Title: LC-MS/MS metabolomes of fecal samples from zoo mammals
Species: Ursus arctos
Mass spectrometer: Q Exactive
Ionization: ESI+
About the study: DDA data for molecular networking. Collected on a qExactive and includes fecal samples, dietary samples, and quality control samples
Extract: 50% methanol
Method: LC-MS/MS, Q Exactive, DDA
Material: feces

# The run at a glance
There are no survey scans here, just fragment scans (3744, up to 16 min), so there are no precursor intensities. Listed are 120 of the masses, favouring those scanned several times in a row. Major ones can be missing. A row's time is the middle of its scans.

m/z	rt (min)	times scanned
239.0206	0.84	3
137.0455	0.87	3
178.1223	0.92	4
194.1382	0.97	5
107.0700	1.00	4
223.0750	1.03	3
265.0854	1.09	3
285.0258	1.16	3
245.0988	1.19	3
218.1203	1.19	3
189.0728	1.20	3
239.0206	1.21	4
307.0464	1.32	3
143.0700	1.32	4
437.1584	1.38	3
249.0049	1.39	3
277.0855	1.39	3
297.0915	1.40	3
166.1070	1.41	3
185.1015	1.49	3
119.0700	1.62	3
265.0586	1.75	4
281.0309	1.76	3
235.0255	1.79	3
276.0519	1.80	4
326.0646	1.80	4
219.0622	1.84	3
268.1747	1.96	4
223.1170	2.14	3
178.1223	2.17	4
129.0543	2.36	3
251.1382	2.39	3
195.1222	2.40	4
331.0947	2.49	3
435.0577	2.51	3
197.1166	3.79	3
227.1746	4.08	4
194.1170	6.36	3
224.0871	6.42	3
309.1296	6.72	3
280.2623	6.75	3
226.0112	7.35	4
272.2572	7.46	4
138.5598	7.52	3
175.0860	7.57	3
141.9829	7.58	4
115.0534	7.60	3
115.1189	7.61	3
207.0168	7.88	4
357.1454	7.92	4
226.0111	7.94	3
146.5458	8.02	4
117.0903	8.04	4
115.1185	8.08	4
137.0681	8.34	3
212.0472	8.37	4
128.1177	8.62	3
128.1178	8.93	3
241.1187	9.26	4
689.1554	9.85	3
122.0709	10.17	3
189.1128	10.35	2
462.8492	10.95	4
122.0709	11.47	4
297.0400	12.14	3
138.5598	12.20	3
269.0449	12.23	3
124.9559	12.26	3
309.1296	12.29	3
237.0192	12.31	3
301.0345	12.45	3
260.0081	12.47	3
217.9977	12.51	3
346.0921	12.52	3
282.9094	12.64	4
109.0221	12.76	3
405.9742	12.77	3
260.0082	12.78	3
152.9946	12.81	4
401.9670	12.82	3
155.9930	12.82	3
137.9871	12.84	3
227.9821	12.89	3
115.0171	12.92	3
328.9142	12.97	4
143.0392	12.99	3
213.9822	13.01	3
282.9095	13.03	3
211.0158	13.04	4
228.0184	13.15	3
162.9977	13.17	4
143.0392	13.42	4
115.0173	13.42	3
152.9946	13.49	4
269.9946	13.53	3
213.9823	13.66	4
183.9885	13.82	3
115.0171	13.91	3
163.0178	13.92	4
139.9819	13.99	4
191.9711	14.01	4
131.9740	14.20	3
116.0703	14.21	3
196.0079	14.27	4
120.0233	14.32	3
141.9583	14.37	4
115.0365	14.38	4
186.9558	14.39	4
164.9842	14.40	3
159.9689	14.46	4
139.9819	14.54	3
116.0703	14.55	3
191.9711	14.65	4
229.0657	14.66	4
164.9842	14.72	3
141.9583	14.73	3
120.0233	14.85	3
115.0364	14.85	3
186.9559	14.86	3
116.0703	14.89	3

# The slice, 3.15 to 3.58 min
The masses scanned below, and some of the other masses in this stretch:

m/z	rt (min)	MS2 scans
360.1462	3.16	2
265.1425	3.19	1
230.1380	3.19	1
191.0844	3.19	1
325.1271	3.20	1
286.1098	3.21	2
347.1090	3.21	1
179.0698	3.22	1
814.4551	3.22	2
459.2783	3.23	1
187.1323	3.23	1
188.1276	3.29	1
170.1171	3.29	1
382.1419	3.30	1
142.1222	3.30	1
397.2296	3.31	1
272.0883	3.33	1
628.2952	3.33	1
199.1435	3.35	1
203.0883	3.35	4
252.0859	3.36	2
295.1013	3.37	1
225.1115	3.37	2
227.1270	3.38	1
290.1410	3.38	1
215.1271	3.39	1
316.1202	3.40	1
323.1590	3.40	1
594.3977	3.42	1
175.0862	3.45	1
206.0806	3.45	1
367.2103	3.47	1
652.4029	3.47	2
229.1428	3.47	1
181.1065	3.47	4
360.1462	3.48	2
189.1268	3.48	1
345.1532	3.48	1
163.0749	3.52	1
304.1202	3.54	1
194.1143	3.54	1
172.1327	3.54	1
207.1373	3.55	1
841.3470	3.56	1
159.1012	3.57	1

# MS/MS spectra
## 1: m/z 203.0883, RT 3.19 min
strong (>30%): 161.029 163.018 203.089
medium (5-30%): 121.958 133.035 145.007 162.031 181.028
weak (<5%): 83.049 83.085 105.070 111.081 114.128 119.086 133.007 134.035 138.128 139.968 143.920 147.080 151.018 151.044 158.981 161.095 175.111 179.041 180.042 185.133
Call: Tentative composition C7H16NaO5+. Another ion of the same compound would help confirm this. Some main peaks are unassigned, so the spectrum may be mixed.

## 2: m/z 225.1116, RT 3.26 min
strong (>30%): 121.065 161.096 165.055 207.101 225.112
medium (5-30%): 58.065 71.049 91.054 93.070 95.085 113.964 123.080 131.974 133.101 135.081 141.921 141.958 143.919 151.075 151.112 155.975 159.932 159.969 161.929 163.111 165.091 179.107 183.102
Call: The ion is C12H17O4+. (p = 1.00).
Peak formulas, by exact mass: 71.049 = C4H7O+; 91.054 = C7H7+; 93.070 = C7H9+; 95.085 = C7H11+; 121.065 = C8H9O+; 123.080 = C8H11O+; 133.101 = C10H13+ loss of C2H4O4; 135.081 = C9H11O+ loss of C3H6O3; 151.075 = C9H11O2+ loss of C3H6O2; 151.112 = C10H15O+ loss of C2H2O3; 161.096 = C11H13O+ loss of CH2O2 + H2O; 163.111 = C11H15O+ loss of CH2O3; 165.055 = C9H9O3+ loss of C3H8O; 165.091 = C10H13O2+ loss of C2H4O2; 179.107 = C11H15O2+ loss of CH2O2; 183.102 = C10H15O3+ loss of C2H2O; 207.101 = C12H15O3+ loss of H2O; 225.112 = C12H17O4+ (precursor)

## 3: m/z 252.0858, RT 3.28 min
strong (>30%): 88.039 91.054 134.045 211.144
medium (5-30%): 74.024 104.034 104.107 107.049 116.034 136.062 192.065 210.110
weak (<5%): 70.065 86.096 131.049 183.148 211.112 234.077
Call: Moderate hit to Phenylacetylaspartic acid, O=C(O)CC(NC(=O)Cc1ccccc1)C(=O)O; C12H13NO5 as [M+H]+. The formula is firmer than the structure. (Organic acids and derivatives > Carboxylic acids and derivatives).
Peak formulas, by exact mass: 74.024 = C2H4NO2+; 88.039 = C3H6NO2+; 91.054 = C7H7+; 116.034 = C4H6NO3+; 134.045 = C4H8NO4+; 234.077 = C12H12NO4+ loss of H2O

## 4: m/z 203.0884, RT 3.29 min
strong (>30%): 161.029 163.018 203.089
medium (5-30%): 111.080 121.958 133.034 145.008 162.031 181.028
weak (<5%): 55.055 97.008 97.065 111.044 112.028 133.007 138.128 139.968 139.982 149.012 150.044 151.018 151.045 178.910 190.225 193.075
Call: Tentative composition C7H16NaO5+. Another ion of the same compound would help confirm this. Some main peaks are unassigned, so the spectrum may be mixed.

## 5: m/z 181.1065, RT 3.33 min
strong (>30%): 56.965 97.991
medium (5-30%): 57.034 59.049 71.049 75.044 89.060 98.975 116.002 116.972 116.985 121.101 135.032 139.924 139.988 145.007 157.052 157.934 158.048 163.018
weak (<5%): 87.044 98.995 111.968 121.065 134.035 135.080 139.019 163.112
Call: Ion C7H17O5+, likely [M+H]+ of C7H16O5; structure open. Some main peaks are unassigned, so the spectrum may be mixed.

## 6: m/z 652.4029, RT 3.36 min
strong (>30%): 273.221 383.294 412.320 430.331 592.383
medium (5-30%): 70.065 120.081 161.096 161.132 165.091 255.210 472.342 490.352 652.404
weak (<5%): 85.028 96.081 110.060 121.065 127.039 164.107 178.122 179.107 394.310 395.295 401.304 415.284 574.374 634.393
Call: Ion C35H58NO10+, likely [M+H]+ of C35H57NO10; structure open. (p = 0.94). Class: Steroids and steroid derivatives.
Ranked candidates for C35H57NO10 [M+H]+: CC(=O)OC1CC(CO)CNC12OC1CC3C4CCC5CC(OC6OC(CO)C(O)C(O)C6O)CCC5(C)C4CCC3(C)C1C2C (in silico) 0.11; none of these 0.89
Peak formulas, by exact mass: 70.065 = C4H8N+; 85.028 = C4H5O2+; 96.081 = C6H10N+; 120.081 = C8H10N+; 161.096 = C11H13O+; 161.132 = C12H17+; 165.091 = C10H13O2+; 255.210 = C19H27+; 273.221 = C19H29O+; 383.294 = C26H39O2+; 394.310 = C27H40NO+; 412.320 = C27H42NO2+; 430.331 = C27H44NO3+; 472.342 = C29H46NO4+; 490.352 = C29H48NO5+; 574.374 = C33H52NO7+ loss of C2H6O3; 592.383 = C33H54NO8+ loss of C2H4O2; 652.404 = C35H58NO10+ (precursor)

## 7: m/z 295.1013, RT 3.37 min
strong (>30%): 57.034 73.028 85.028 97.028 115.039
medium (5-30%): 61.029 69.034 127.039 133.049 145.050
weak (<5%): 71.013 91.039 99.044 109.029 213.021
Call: The ion is C11H19O9+. (p = 1.00).
Peak formulas, by exact mass: 57.034 = C3H5O+; 61.029 = C2H5O2+; 69.034 = C4H5O+; 73.028 = C3H5O2+; 85.028 = C4H5O2+; 97.028 = C5H5O2+; 115.039 = C5H7O3+; 127.039 = C6H7O3+; 133.049 = C5H9O4+; 145.050 = C6H9O4+

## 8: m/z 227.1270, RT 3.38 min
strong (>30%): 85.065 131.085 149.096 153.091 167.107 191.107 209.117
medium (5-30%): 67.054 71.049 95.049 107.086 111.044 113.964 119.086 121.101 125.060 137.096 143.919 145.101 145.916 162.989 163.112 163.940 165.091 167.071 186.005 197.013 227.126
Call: Formula C12H18O4, ion [M+H]+. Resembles 12-hydroxyjasmonic acid (O=C(O)CC1CCC(=O)C1CC=CCCO) but not peak for peak; possibly an isomer. Belongs to Fatty Acyls.
Peak formulas, by exact mass: 67.054 = C5H7+; 71.049 = C4H7O+; 85.065 = C5H9O+; 111.044 = C6H7O2+; 119.086 = C9H11+; 125.060 = C7H9O2+; 131.085 = C10H11+; 137.096 = C9H13O+ loss of C3H6O3; 145.101 = C11H13+; 149.096 = C10H13O+ loss of C2H6O3; 163.112 = C11H15O+ loss of CH2O2 + H2O; 165.091 = C10H13O2+ loss of C2H6O2; 167.107 = C10H15O2+ loss of C2H4O2; 191.107 = C12H15O2+ loss of 2 H2O; 209.117 = C12H17O3+ loss of H2O; 227.126 = C12H19O4+ (precursor)

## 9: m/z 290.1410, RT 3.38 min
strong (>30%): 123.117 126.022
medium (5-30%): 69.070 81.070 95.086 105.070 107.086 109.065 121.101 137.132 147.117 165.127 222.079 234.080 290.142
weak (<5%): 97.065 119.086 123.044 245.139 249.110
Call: Ion C13H24NO4S+, likely [M+H]+ of C13H23NO4S; structure open. (p = 0.86).
Ranked candidates for C13H23NO4S [M+H]+: CC(C)=CCCC(C)=CCC(=O)NCCS(=O)(=O)O (in silico) 0.17; none of these 0.83
Peak formulas, by exact mass: 69.070 = C5H9+; 81.070 = C6H9+; 95.086 = C7H11+; 105.070 = C8H9+; 107.086 = C8H11+; 109.065 = C7H9O+; 119.086 = C9H11+; 121.101 = C9H13+; 123.117 = C9H15+; 126.022 = C2H8NO3S+; 137.132 = C10H17+; 147.117 = C11H15+; 165.127 = C11H17O+; 222.079 = C8H16NO4S+ loss of C5H8; 234.080 = C9H16NO4S+ loss of C4H8; 290.142 = C13H24NO4S+ (precursor)

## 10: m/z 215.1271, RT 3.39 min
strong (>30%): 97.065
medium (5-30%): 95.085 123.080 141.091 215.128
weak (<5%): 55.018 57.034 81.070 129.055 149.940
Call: Ion C11H19O4+, likely [M+H]+ of C11H18O4; structure open. (p = 0.73).
Peak formulas, by exact mass: 95.085 = C7H11+; 97.065 = C6H9O+; 123.080 = C8H11O+ loss of C3H8O3; 129.055 = C6H9O3+ loss of C5H10O; 141.091 = C8H13O2+ loss of C3H6O2; 215.128 = C11H19O4+ (precursor)

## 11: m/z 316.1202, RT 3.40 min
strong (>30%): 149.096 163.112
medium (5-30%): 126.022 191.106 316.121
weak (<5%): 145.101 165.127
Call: The ion is C14H22NO5S+. (p = 0.95).
Peak formulas, by exact mass: 126.022 = C2H8NO3S+; 149.096 = C10H13O+; 163.112 = C11H15O+; 191.106 = C12H15O2+; 316.121 = C14H22NO5S+ (precursor)

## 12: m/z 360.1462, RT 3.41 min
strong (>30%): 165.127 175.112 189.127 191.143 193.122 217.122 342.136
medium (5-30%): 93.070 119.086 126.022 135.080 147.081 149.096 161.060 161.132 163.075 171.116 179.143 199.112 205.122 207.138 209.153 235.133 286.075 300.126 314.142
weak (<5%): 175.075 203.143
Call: The ion is C16H26NO6S+. (p = 0.98).
Peak formulas, by exact mass: 93.070 = C7H9+; 119.086 = C9H11+; 126.022 = C2H8NO3S+; 135.080 = C9H11O+; 147.081 = C10H11O+; 149.096 = C10H13O+; 161.060 = C10H9O2+; 161.132 = C12H17+; 163.075 = C10H11O2+; 165.127 = C11H17O+; 171.116 = C13H15+; 175.075 = C11H11O2+; 175.112 = C12H15O+; 179.143 = C12H19O+; 189.127 = C13H17O+; 191.143 = C13H19O+; 193.122 = C12H17O2+; 199.112 = C14H15O+; 203.143 = C14H19O+; 205.122 = C13H17O2+; 207.138 = C13H19O2+; 209.153 = C13H21O2+; 217.122 = C14H17O2+; 235.133 = C14H19O3+; 286.075 = C12H16NO5S+ loss of C4H10O; 300.126 = C14H22NO4S+ loss of C2H4O2; 314.142 = C15H24NO4S+ loss of CH2O2; 342.136 = C16H24NO5S+ loss of H2O

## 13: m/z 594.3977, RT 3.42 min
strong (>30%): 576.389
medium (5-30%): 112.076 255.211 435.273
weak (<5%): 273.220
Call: Ion C33H56NO8+, likely [M+H]+ of C33H55NO8; structure open. (p = 0.89). Class: Steroids and steroid derivatives.
Ranked candidates for C33H55NO8 [M+H]+: CC1CNC2(OC3CC4C5CCC6CC(OC7OC(CO)C(O)C(O)C7O)CCC6(C)C5CCC4(C)C3C2C)C(O)C1 (in silico) 0.12; none of these 0.88
Peak formulas, by exact mass: 112.076 = C6H10NO+; 255.211 = C19H27+; 435.273 = C25H39O6+; 576.389 = C33H54NO7+ loss of H2O

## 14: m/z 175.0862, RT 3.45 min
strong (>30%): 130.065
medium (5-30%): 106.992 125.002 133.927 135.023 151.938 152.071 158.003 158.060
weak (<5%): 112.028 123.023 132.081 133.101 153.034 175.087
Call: Ion C10H11N2O+, likely [M+H]+ of C10H10N2O; structure open. (p = 0.92). Class: Indoles and derivatives.
Peak formulas, by exact mass: 130.065 = C9H8N+ loss of CH3NO; 158.060 = C10H8NO+ loss of NH3; 175.087 = C10H11N2O+ (precursor)

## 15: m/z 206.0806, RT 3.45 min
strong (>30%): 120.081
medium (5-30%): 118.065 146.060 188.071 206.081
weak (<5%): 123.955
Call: The ion is C11H12NO3+. Possibly formed in the source. (p = 1.00).
Peak formulas, by exact mass: 118.065 = C8H8N+ loss of C3H4O3; 120.081 = C8H10N+ loss of C3H2O3; 146.060 = C9H8NO+ loss of C2H4O2; 188.071 = C11H10NO2+ loss of H2O; 206.081 = C11H12NO3+ (precursor)

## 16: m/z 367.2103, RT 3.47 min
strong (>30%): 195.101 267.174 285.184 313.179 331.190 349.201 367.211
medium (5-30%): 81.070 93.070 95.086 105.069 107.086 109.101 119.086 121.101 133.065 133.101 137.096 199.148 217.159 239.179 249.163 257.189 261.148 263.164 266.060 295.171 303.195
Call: The ion is C20H31O6+. (p = 1.00).
Peak formulas, by exact mass: 81.070 = C6H9+; 93.070 = C7H9+; 95.086 = C7H11+; 105.069 = C8H9+; 107.086 = C8H11+; 109.101 = C8H13+; 119.086 = C9H11+; 121.101 = C9H13+; 133.065 = C9H9O+; 133.101 = C10H13+; 137.096 = C9H13O+; 195.101 = C11H15O3+; 199.148 = C15H19+; 217.159 = C15H21O+; 239.179 = C18H23+; 249.163 = C19H21+; 257.189 = C18H25O+; 261.148 = C16H21O3+; 263.164 = C16H23O3+; 267.174 = C19H23O+; 285.184 = C19H25O2+; 303.195 = C19H27O3+ loss of CH2O2 + H2O; 313.179 = C20H25O3+ loss of 3 H2O; 331.190 = C20H27O4+ loss of 2 H2O; 349.201 = C20H29O5+ loss of H2O; 367.211 = C20H31O6+ (precursor)

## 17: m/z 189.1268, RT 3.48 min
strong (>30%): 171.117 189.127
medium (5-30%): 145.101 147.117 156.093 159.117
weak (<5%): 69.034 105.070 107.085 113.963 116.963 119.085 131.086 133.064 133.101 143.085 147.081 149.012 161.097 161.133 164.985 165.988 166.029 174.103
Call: The ion is C13H17O+. (p = 1.00).
Peak formulas, by exact mass: 119.085 = C9H11+ loss of C4H6O; 145.101 = C11H13+ loss of C2H4O; 147.081 = C10H11O+ loss of C3H6; 147.117 = C11H15+ loss of C2H2O; 156.093 = C12H12+•; 159.117 = C12H15+ loss of CH2O; 171.117 = C13H15+ loss of H2O; 189.127 = C13H17O+ (precursor)

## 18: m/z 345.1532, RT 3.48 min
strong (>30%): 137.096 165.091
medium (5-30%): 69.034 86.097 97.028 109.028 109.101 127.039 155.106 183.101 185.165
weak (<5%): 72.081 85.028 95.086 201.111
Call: The ion is C16H25O8+. (p = 0.98).
Peak formulas, by exact mass: 69.034 = C4H5O+; 97.028 = C5H5O2+; 109.028 = C6H5O2+; 109.101 = C8H13+; 127.039 = C6H7O3+; 137.096 = C9H13O+; 155.106 = C9H15O2+; 165.091 = C10H13O2+; 183.101 = C10H15O3+; 201.111 = C10H17O4+

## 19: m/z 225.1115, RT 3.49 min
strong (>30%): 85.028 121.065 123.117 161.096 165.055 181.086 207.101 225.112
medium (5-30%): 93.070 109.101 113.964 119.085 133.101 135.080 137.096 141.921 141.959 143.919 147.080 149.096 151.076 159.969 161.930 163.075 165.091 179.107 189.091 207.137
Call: Ion C12H17O4+, likely [M+H]+ of C12H16O4; structure open. (p = 0.90).
Ranked candidates for C12H16O4 [M+H]+: CC=CC1OC2CC(C)OC(=O)C2=CC1O 0.08; CCC=CC1OC2C(=CC1O)C(=O)OC2C 0.05; CC(O)C(O)C=C1OC(=O)C2=C1CCCC2 0.04; none of these 0.83
Peak formulas, by exact mass: 85.028 = C4H5O2+; 93.070 = C7H9+; 109.101 = C8H13+; 119.085 = C9H11+; 121.065 = C8H9O+; 123.117 = C9H15+; 133.101 = C10H13+ loss of C2H4O4; 135.080 = C9H11O+ loss of C3H6O3; 137.096 = C9H13O+ loss of C3H4O3; 147.080 = C10H11O+ loss of C2H6O3; 149.096 = C10H13O+ loss of C2H4O3; 151.076 = C9H11O2+ loss of C3H6O2; 161.096 = C11H13O+ loss of CH2O2 + H2O; 163.075 = C10H11O2+ loss of C2H6O2; 165.055 = C9H9O3+ loss of C3H8O; 165.091 = C10H13O2+ loss of C2H4O2; 179.107 = C11H15O2+ loss of CH2O2; 181.086 = C10H13O3+ loss of C2H4O; 189.091 = C12H13O2+ loss of 2 H2O; 207.101 = C12H15O3+ loss of H2O; 225.112 = C12H17O4+ (precursor)

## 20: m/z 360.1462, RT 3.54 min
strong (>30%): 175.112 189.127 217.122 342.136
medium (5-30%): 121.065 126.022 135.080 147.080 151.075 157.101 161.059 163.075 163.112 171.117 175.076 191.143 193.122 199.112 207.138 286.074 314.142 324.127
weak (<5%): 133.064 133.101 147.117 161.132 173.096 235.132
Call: The ion is C16H26NO6S+. (p = 0.98).
Peak formulas, by exact mass: 121.065 = C8H9O+; 126.022 = C2H8NO3S+; 133.064 = C9H9O+; 135.080 = C9H11O+; 147.080 = C10H11O+; 147.117 = C11H15+; 151.075 = C9H11O2+; 157.101 = C12H13+; 161.059 = C10H9O2+; 161.132 = C12H17+; 163.075 = C10H11O2+; 163.112 = C11H15O+; 171.117 = C13H15+; 175.076 = C11H11O2+; 175.112 = C12H15O+; 189.127 = C13H17O+; 191.143 = C13H19O+; 193.122 = C12H17O2+; 199.112 = C14H15O+; 207.138 = C13H19O2+; 217.122 = C14H17O2+; 235.132 = C14H19O3+; 286.074 = C12H16NO5S+ loss of C4H10O; 314.142 = C15H24NO4S+ loss of CH2O2; 324.127 = C16H22NO4S+ loss of 2 H2O; 342.136 = C16H24NO5S+ loss of H2O

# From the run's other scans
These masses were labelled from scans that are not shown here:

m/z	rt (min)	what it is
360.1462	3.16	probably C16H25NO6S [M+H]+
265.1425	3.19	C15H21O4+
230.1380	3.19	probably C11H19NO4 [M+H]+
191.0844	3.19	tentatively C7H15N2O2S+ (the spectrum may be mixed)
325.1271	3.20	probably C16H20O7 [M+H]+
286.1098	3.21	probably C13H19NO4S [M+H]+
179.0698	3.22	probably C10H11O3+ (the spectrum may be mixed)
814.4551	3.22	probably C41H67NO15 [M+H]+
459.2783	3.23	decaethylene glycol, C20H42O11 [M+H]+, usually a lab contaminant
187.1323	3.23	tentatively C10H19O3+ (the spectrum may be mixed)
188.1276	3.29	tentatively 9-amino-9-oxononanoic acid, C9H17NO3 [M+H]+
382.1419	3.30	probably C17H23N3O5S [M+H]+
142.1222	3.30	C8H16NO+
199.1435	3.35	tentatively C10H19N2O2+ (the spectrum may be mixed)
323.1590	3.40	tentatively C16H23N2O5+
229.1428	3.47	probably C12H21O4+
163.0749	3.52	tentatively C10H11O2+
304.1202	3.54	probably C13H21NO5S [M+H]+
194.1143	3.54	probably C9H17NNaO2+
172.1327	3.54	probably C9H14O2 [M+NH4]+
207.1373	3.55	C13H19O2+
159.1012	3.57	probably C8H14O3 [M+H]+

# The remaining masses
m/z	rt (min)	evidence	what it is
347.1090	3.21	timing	probably [M+Na]+ of the molecule that gives 325.1271 (C16H20O7)
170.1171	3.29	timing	probably [M+H-H2O]+ of the molecule that gives 188.1276 (tentatively 9-amino-9-oxononanoic acid)
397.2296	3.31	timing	probably [2M+Na]+ of the molecule that gives 188.1276 (tentatively 9-amino-9-oxononanoic acid)
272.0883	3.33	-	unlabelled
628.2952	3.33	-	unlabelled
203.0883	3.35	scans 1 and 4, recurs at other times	tentatively C7H16NaO5+ (the spectrum may be mixed) (perhaps background, or a peak's tail)
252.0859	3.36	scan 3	tentatively Phenylacetylaspartic acid or an isomer, C12H13NO5 [M+H]+
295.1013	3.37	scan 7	C11H19O9+
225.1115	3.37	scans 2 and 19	probably C12H16O4 [M+H]+
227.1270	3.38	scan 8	tentatively 12-hydroxyjasmonic acid or an isomer, C12H18O4 [M+H]+
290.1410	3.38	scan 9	probably C13H23NO4S [M+H]+
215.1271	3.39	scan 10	probably C11H18O4 [M+H]+
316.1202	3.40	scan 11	C14H22NO5S+
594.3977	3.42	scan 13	probably C33H55NO8 [M+H]+
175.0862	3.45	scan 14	probably C10H10N2O [M+H]+
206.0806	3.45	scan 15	C11H12NO3+
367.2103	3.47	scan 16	C20H31O6+
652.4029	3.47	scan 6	probably C35H57NO10 [M+H]+
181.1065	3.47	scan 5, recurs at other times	probably C7H16O5 [M+H]+ (the spectrum may be mixed) (perhaps background, or a peak's tail)
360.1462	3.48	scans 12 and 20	C16H26NO6S+
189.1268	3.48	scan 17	C13H17O+
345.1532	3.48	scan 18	C16H25O8+
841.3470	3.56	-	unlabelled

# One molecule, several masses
- At 3.20 min, 2 masses probably come from one molecule, C16H20O7: 325.1271 [M+H]+ and 347.1090 [M+Na]+.
- At 3.29 min, 3 masses probably come from one molecule, tentatively 9-amino-9-oxononanoic acid (C9H17NO3): 188.1276 [M+H]+, 170.1171 [M+H-H2O]+ and 397.2296 [2M+Na]+.